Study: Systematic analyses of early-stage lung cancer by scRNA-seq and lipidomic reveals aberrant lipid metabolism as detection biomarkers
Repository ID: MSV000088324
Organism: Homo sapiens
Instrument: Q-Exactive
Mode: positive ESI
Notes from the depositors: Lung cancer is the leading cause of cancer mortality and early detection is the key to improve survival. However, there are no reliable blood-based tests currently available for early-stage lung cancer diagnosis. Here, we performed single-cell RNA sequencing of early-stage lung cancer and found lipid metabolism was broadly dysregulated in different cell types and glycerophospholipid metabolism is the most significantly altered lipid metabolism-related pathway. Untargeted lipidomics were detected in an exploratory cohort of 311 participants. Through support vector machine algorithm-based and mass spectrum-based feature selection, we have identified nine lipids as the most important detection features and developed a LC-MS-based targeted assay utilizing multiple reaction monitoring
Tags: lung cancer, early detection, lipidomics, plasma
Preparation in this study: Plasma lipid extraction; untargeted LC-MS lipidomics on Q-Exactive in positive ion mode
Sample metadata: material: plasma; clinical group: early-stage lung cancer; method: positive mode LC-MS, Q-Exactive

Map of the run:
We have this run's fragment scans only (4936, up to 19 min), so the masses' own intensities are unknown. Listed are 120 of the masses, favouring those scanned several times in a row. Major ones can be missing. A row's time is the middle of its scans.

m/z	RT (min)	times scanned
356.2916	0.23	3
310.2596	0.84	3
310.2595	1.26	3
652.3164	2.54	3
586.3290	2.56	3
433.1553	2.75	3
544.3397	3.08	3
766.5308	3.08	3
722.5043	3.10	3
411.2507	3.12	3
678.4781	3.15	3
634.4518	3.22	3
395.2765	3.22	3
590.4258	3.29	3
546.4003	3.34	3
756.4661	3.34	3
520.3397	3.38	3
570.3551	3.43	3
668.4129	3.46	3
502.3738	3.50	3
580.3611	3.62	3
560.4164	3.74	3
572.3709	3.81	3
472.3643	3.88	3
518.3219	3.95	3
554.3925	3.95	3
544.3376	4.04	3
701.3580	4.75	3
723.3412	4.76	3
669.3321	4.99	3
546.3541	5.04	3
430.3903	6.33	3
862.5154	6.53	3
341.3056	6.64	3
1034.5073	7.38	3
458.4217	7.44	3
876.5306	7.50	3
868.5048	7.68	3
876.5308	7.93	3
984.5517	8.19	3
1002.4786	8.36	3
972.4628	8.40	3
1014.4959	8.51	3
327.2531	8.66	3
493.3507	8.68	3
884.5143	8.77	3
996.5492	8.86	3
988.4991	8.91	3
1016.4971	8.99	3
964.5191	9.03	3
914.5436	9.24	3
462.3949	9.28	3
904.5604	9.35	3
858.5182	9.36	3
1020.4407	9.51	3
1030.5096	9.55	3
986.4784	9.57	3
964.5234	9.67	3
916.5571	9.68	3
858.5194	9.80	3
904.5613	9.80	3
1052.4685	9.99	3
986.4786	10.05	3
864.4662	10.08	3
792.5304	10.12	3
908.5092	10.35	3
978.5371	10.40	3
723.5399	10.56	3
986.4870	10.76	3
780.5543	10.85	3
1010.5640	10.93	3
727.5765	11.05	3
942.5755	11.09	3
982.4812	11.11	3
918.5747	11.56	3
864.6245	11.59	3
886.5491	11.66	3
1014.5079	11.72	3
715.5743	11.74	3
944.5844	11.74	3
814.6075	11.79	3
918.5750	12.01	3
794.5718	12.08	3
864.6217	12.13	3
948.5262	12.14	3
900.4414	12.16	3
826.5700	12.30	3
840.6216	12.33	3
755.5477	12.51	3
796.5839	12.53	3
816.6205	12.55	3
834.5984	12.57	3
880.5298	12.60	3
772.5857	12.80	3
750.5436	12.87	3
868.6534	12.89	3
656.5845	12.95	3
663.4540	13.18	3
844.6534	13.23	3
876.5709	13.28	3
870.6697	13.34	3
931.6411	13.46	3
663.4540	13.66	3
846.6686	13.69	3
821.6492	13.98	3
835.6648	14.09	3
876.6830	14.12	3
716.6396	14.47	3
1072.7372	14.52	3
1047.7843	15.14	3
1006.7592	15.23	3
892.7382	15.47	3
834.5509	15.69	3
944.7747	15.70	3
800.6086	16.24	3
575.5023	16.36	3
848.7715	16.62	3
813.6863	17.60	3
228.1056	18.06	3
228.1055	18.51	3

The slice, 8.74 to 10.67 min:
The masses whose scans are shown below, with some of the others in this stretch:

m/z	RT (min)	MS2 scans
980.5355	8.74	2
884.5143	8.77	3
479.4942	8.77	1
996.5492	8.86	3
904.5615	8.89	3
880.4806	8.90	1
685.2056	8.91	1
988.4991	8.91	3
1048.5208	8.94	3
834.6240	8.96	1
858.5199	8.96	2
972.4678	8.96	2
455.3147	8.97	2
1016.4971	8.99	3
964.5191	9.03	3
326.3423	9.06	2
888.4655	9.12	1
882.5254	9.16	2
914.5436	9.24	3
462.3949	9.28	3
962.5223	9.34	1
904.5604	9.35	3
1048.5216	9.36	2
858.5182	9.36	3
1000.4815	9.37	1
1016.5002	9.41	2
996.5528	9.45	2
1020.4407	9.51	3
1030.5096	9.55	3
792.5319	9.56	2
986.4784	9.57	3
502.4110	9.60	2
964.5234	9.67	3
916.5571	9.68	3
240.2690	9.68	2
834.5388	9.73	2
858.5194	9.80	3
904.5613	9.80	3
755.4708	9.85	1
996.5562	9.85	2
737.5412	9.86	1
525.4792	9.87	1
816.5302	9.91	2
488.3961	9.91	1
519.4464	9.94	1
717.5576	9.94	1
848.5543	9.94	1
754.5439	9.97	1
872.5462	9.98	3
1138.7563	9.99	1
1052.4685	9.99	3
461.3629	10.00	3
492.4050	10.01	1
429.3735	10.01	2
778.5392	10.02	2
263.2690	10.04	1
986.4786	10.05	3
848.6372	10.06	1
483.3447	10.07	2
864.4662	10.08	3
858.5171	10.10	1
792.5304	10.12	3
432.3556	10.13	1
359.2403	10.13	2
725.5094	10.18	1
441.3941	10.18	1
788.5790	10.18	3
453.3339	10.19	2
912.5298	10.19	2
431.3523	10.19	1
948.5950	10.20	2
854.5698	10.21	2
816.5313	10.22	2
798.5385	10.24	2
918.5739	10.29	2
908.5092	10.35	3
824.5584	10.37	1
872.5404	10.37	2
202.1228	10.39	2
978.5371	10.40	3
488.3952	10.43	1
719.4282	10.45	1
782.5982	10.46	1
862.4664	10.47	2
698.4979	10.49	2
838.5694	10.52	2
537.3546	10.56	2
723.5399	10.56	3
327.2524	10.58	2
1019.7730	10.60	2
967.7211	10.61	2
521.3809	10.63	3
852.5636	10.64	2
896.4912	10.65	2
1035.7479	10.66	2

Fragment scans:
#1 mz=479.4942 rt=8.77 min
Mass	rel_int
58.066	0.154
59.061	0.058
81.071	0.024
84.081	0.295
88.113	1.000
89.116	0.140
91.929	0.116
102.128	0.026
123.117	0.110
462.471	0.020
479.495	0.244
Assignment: Ion formula probably C31H63N2O+. Estimated probability 0.80.
Assigned peaks:
  58.066 C3H8N+
  59.061 C2H7N2+
  84.081 C5H10N+
  88.113 C5H14N+
  123.117 C9H15+
  479.495 precursor

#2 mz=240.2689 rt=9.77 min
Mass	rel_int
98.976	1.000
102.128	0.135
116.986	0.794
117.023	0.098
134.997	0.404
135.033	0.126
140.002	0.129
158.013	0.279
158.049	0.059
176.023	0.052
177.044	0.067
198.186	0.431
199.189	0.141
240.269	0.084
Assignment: Ion formula probably C16H34N+. This spectrum alone may not be enough to confirm it. Some main peaks are unassigned, so the spectrum may be mixed.

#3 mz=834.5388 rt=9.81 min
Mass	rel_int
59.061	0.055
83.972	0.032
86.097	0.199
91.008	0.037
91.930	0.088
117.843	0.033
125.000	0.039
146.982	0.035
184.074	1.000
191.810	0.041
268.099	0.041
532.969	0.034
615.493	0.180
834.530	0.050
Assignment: Fragments with one fitting formula: 86.097 C5H12N+, 59.061 C2H7N2+.

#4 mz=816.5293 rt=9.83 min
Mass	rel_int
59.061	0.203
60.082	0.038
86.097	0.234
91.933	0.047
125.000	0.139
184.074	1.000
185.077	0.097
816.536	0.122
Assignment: Fragments with one fitting formula: 86.097 C5H12N+, 59.061 C2H7N2+.

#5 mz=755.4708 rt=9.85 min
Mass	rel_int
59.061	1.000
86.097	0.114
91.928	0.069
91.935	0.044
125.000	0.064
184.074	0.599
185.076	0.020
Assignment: Fragments with one fitting formula: 86.097 C5H12N+, 59.061 C2H7N2+.

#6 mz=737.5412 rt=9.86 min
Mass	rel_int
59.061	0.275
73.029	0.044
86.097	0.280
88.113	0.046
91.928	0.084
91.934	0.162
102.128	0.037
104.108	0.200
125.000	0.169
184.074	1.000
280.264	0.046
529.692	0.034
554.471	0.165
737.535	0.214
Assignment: Fragments with one fitting formula: 104.108 C5H14NO+, 86.097 C5H12N+, 59.061 C2H7N2+. Commonly read as 104.108 (choline), though other structures fit.

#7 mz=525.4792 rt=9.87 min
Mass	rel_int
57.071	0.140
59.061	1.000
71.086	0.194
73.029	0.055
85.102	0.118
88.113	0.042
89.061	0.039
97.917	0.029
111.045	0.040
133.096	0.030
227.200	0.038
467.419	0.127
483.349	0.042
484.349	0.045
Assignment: Formula candidates: C35H61N2O+ 0.55. If right, neutral C35H60N2O, [M+H]+. Assuming C35H61N2O+: peaks explained: 88.113 C5H14N+, 85.102 C6H13+, 71.086 C5H11+, 59.061 C2H7N2+, 57.071 C4H9+.

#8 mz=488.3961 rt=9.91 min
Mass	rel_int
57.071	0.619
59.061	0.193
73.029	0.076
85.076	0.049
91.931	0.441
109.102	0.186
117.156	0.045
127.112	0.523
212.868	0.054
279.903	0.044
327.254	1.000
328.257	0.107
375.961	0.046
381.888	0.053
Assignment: Ion formula probably C27H54NO6+.
Assigned peaks:
  57.071 C4H9+
  73.029 C3H5O2+
  109.102 C8H13+
  127.112 C8H15O+
  327.254 C19H35O4+

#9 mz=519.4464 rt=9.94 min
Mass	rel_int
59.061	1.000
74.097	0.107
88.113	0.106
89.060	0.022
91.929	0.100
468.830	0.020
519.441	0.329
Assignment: Fragments with one fitting formula: 88.113 C5H14N+, 74.097 C4H12N+, 59.061 C2H7N2+.

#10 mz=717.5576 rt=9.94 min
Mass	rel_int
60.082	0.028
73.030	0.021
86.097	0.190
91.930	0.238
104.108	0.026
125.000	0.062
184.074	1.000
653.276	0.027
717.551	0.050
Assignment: Ion formula probably C39H78N2O7P+.
Assigned peaks:
  86.097 C5H12N+
  184.074 C5H15NO4P+
  717.551 precursor

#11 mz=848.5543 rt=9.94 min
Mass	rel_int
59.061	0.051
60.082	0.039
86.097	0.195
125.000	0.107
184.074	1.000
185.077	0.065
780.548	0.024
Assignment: Fragments with one fitting formula: 86.097 C5H12N+, 59.061 C2H7N2+.

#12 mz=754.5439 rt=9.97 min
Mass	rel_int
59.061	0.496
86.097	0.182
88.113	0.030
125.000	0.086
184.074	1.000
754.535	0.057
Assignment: Tentatively the lipid PC 34:4 (C42H76NO8P, [M+H]+). Estimated probability 0.67.
Assigned peaks:
  86.097 C5H12N+
  125.000 C2H6O4P+
  184.074 C5H15NO4P+
  754.535 precursor

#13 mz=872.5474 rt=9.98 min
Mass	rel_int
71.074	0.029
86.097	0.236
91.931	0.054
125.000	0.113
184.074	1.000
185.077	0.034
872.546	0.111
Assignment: Ion formula probably C47H80NNaO10P+. This ion alone may not settle the call. Estimated probability 0.60.
Assigned peaks:
  86.097 C5H12N+
  872.546 precursor

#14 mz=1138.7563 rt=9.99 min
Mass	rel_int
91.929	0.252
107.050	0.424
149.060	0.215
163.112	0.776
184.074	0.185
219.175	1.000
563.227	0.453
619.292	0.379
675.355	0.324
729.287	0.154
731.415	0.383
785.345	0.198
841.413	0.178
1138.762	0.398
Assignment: Ion formula probably C69H104NO12+. Estimated probability 0.69.
Assigned peaks:
  107.050 C7H7O+
  149.060 C9H9O2+
  163.112 C11H15O+
  219.175 C15H23O+
  675.355 C40H51O9+
  731.415 C44H59O9+
  841.413 C49H61O12+
  1138.762 precursor
Possible structures for C69H100O12 [M+NH4]+ (probability):
  CC(C)(C)c1cc(CCC(=O)OCC(COC(=O)CCc2cc(C(C)(C)C)c(O)c(C(C)(C)C)c2)(COC(=O)CCc2cc(C(C)(C)C)c(O)c(C(C)(C)C)c2)COC(=O)CCc2cc(C(C)(C)C)c(O)c(C(C)(C)C)c2)ccc1O, p=23%
  CC(C)(C)c1cc(CCC(=O)OC(OC(=O)CCc2cc(C(C)(C)C)c(O)c(C(C)(C)C)c2)(OC(=O)CCc2cc(C(C)(C)C)c(O)c(C(C)(C)C)c2)OC(=O)CCc2cc(C(C)(C)C)c(O)c(C(C)(C)C)c2)cc(C(C)(C)C)c1O, p=8%
  other, p=69%

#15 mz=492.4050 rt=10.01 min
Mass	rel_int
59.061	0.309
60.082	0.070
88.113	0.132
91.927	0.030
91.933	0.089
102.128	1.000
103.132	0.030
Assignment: Ion formula probably C30H54NO4+. Estimated probability 0.65.
Assigned peaks:
  60.082 C3H10N+
  88.113 C5H14N+
  102.128 C6H16N+

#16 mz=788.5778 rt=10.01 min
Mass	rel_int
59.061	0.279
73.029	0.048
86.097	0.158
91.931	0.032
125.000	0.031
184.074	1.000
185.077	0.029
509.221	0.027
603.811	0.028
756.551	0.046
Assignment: Ion formula probably C43H83NO9P+.
Assigned peaks:
  73.029 C3H5O2+
  86.097 C5H12N+
  184.074 C5H15NO4P+
  756.551 C42H79NO8P+ (loss of CH4O)

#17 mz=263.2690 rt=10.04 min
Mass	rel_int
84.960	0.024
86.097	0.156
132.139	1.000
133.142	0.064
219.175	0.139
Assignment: Ion formula probably C14H35N2O2+. Estimated probability 0.78.
Assigned peaks:
  86.097 C5H12N+
  132.139 C7H18NO+

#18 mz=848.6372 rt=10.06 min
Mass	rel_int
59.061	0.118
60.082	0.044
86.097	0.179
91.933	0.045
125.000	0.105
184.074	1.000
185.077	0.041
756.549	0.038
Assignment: Fragments with one fitting formula: 86.097 C5H12N+, 59.061 C2H7N2+.

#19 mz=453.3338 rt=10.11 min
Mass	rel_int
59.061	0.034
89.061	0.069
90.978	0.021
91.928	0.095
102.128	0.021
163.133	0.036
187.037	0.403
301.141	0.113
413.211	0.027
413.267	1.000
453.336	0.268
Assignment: Ion formula probably C28H46NaO3+. This ion alone may not settle the call. Some main peaks are unassigned, so the spectrum may be mixed.

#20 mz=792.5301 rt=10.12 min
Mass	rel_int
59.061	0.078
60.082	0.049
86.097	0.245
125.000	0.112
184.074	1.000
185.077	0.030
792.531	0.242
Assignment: Fragments with one fitting formula: 86.097 C5H12N+, 59.061 C2H7N2+.

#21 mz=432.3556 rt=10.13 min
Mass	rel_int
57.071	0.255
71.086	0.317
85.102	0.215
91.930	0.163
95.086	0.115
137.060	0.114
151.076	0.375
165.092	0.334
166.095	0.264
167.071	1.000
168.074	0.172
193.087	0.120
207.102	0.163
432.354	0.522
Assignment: Fragments with one fitting formula: 95.086 C7H11+, 85.102 C6H13+, 71.086 C5H11+, 57.071 C4H9+.

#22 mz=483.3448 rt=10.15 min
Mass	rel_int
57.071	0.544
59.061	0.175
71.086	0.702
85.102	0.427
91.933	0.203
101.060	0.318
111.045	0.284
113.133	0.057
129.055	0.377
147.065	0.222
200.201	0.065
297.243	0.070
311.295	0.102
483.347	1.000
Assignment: Tentatively 2-O-(8-methylnonyl) 1-O-undecyl benzene-1,2-dicarboxylate, CCCCCCCCCCCOC(=O)c1ccccc1C(=O)OCCCCCCCC(C)C or a related isomer (C29H48O4, [M+Na]+). This ion alone may not settle the call. Estimated probability 0.51.
Assigned peaks:
  57.071 C4H9+
  71.086 C5H11+
  85.102 C6H13+
  101.060 C5H9O2+
  111.045 C6H7O2+
  113.133 C8H17+
  129.055 C6H9O3+
  147.065 C6H11O4+
  311.295 C20H39O2+
  483.347 precursor

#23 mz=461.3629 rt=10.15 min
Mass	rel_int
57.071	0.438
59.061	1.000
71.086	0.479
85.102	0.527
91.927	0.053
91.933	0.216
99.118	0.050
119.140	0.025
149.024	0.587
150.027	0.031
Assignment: Composition C29H49O4+; not identified further. Estimated probability 1.00.
Assigned peaks:
  57.071 C4H9+
  71.086 C5H11+
  85.102 C6H13+
  99.118 C7H15+
  149.024 C8H5O3+

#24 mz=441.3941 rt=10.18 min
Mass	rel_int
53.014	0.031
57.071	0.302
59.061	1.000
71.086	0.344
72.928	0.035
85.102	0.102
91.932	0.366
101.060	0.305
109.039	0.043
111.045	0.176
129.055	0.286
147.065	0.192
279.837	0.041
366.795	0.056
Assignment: C27H53O4+; most likely C27H52O4 as [M+H]+. No structure assigned. Estimated probability 0.88.
Assigned peaks:
  57.071 C4H9+
  71.086 C5H11+
  85.102 C6H13+
  101.060 C5H9O2+
  111.045 C6H7O2+
  129.055 C6H9O3+
  147.065 C6H11O4+
Possible structures for C27H52O4 [M+H]+ (probability):
  CCCCCCCCCCCCCOC(=O)CCCCC(=O)OCCCCCCCC (in silico), p=14%
  other, p=86%

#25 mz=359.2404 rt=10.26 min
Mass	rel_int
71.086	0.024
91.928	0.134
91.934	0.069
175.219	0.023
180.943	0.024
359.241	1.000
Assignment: Composition C17H36NaO6+; not identified further. This ion alone may not settle the call.

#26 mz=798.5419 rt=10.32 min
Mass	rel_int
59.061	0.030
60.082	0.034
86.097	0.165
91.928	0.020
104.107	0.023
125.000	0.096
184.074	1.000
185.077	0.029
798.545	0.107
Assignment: Tentatively the lipid PC 34:1 (C42H82NO8P, [M+K]+). This ion alone may not settle the call. Estimated probability 0.54.
Assigned peaks:
  86.097 C5H12N+
  798.545 precursor

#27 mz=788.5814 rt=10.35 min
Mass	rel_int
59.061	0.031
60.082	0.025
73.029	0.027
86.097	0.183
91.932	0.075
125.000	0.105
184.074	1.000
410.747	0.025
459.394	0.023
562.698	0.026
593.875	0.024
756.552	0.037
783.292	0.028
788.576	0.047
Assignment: Ion formula probably C43H83NO9P+.
Assigned peaks:
  86.097 C5H12N+
  125.000 C2H6O4P+
  184.074 C5H15NO4P+
  788.576 precursor

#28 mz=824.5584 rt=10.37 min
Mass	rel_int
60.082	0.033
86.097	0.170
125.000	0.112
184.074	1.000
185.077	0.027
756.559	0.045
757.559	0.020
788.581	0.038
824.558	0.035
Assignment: Tentatively the lipid PC 36:2 (C44H84NO8P, [M+K]+). This ion alone may not settle the call. Estimated probability 0.50.
Assigned peaks:
  86.097 C5H12N+
  824.558 precursor

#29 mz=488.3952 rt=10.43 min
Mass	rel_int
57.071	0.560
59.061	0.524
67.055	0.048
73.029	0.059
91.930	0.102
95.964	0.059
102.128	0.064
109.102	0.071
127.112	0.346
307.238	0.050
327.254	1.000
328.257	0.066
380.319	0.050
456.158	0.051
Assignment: Ion formula probably C27H54NO6+.
Assigned peaks:
  57.071 C4H9+
  67.055 C5H7+
  73.029 C3H5O2+
  109.102 C8H13+
  127.112 C8H15O+
  327.254 C19H35O4+

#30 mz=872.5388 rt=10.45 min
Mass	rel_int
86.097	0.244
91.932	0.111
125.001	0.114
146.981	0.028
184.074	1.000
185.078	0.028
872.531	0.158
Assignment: Ion formula probably C47H80NNaO10P+. This ion alone may not settle the call. Estimated probability 0.84.
Assigned peaks:
  86.097 C5H12N+

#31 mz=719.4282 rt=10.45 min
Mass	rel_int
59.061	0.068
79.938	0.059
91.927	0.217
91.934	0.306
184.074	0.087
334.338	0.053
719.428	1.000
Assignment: Ion formula probably C42H64KO7+. This ion alone may not settle the call.

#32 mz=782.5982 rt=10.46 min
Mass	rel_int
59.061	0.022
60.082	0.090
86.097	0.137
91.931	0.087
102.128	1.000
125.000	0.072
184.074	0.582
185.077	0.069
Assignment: Fragments with one fitting formula: 102.128 C6H16N+, 86.097 C5H12N+, 60.082 C3H10N+.

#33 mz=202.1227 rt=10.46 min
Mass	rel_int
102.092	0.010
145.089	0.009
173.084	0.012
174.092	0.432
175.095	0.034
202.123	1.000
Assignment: Tentatively 6-ethoxy-2,4-dimethylquinoline, CCOc1ccc2nc(C)cc(C)c2c1 (C13H15NO, [M+H]+). Estimated probability 0.66.
Assigned peaks:
  174.092 C11H12NO+ (loss of C2H4)
  202.123 precursor
Possible structures for C13H15NO [M+H]+ (probability):
  6-ethoxy-2,4-dimethylquinoline, CCOc1ccc2nc(C)cc(C)c2c1, p=66%
  other, p=34%

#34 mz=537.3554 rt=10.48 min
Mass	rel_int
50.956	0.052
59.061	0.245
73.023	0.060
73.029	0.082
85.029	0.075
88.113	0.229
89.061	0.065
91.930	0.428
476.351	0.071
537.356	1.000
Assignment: Ion formula probably C29H54KO6+. This ion alone may not settle the call.

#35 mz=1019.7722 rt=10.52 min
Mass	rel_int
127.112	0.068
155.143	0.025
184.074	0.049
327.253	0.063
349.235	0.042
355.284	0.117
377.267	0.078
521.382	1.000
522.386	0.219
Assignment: Composition C58H108NaO12+; not identified further. Some main peaks are unassigned, so the spectrum may be mixed.

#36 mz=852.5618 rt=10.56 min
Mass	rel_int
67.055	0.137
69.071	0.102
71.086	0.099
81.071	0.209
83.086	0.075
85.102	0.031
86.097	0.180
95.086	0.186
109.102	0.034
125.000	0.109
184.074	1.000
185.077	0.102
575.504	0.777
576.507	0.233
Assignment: Composition C43H83NO13P+; not identified further. This scan alone may not settle the call. Estimated probability 0.91.
Assigned peaks:
  67.055 C5H7+
  69.071 C5H9+
  71.086 C5H11+
  81.071 C6H9+
  83.086 C6H11+
  95.086 C7H11+
  125.000 C2H6O4P+
  184.074 C5H15NO4P+
  575.504 C37H67O4+

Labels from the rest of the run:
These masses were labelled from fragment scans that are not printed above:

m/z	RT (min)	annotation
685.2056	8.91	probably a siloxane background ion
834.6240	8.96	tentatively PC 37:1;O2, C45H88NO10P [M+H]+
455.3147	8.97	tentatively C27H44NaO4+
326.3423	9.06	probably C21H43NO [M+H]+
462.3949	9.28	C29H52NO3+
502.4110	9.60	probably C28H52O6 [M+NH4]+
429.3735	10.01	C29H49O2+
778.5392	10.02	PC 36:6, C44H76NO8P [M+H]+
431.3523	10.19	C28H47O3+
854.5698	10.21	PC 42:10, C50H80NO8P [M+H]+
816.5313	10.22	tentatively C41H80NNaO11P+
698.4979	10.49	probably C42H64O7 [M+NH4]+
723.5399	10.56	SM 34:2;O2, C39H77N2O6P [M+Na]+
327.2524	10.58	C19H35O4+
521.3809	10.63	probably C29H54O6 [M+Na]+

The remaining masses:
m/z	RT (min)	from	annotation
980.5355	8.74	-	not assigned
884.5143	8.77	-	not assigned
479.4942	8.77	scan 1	tentatively C31H63N2O+
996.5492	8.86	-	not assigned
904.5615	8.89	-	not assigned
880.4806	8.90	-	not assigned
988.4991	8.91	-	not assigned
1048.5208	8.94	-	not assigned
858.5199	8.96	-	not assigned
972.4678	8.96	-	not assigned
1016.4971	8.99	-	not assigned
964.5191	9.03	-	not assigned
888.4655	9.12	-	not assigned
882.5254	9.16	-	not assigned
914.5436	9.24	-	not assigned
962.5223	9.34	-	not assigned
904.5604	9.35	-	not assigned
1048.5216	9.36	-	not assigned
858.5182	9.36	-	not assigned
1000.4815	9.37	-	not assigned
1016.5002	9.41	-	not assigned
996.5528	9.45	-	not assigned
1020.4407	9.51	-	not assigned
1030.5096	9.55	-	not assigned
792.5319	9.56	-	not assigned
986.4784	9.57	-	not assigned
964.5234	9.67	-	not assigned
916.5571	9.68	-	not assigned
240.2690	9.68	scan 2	tentatively C16H34N+ (the spectrum may be mixed)
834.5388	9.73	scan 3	not assigned
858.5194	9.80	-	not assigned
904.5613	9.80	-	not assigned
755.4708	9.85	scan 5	not assigned
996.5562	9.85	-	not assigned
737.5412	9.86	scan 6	not assigned
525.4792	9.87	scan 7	not assigned
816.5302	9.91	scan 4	not assigned
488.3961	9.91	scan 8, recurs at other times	tentatively C27H54NO6+ (perhaps background, or a peak's tail)
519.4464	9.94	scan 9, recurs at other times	not assigned (perhaps background, or a peak's tail)
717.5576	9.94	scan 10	tentatively C39H78N2O7P+
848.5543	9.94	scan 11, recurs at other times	not assigned (perhaps background, or a peak's tail)
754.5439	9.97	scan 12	tentatively PC 34:4, C42H76NO8P [M+H]+
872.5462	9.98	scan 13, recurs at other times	tentatively C47H80NNaO10P+ (perhaps background, or a peak's tail)
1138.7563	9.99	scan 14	tentatively C69H104NO12+
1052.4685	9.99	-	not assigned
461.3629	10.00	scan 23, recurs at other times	C29H49O4+ (perhaps background, or a peak's tail)
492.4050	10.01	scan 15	tentatively C30H54NO4+
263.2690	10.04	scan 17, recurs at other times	tentatively C14H35N2O2+ (perhaps background, or a peak's tail)
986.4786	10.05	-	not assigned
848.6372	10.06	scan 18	not assigned
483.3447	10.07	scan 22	tentatively 2-O-(8-methylnonyl) 1-O-undecyl benzene-1,2-dicarboxylate or an isomer, C29H48O4 [M+Na]+, usually a lab contaminant
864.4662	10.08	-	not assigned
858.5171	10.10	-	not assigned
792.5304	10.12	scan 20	not assigned
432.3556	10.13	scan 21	not assigned
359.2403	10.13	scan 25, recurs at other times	probably C17H36NaO6+ (perhaps background, or a peak's tail)
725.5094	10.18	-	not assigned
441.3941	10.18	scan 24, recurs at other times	probably C27H52O4 [M+H]+ (perhaps background, or a peak's tail)
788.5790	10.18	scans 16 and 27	tentatively C43H83NO9P+
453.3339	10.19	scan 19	tentatively C28H46NaO3+ (the spectrum may be mixed)
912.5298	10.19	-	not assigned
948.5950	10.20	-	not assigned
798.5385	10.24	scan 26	tentatively PC 34:1, C42H82NO8P [M+K]+
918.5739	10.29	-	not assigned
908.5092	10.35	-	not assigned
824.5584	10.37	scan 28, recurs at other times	tentatively PC 36:2, C44H84NO8P [M+K]+ (perhaps background, or a peak's tail)
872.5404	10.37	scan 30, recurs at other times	tentatively C47H80NNaO10P+ (perhaps background, or a peak's tail)
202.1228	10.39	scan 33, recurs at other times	tentatively 6-ethoxy-2,4-dimethylquinoline, C13H15NO [M+H]+ (perhaps background, or a peak's tail)
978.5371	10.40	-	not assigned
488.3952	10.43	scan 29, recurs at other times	tentatively C27H54NO6+ (perhaps background, or a peak's tail)
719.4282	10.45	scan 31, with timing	probably [M+K]+ of the molecule that gives 698.4979 (C42H64O7)
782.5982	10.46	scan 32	not assigned
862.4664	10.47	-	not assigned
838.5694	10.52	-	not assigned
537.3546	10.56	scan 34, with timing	probably [M+K]+ of the molecule that gives 521.3809 (C29H54O6)
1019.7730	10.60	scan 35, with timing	probably [2M+Na]+ of the molecule that gives 521.3809 (C29H54O6)
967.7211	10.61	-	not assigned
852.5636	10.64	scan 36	probably C43H83NO13P+
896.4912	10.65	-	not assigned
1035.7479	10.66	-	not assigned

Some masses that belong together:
- At 10.49 min, 2 masses probably come from one molecule, C42H64O7: 698.4979 [M+NH4]+ and 719.4282 [M+K]+.
- At 10.63 min, 3 masses probably come from one molecule, C29H54O6: 521.3809 [M+Na]+, 537.3546 [M+K]+ and 1019.7730 [2M+Na]+.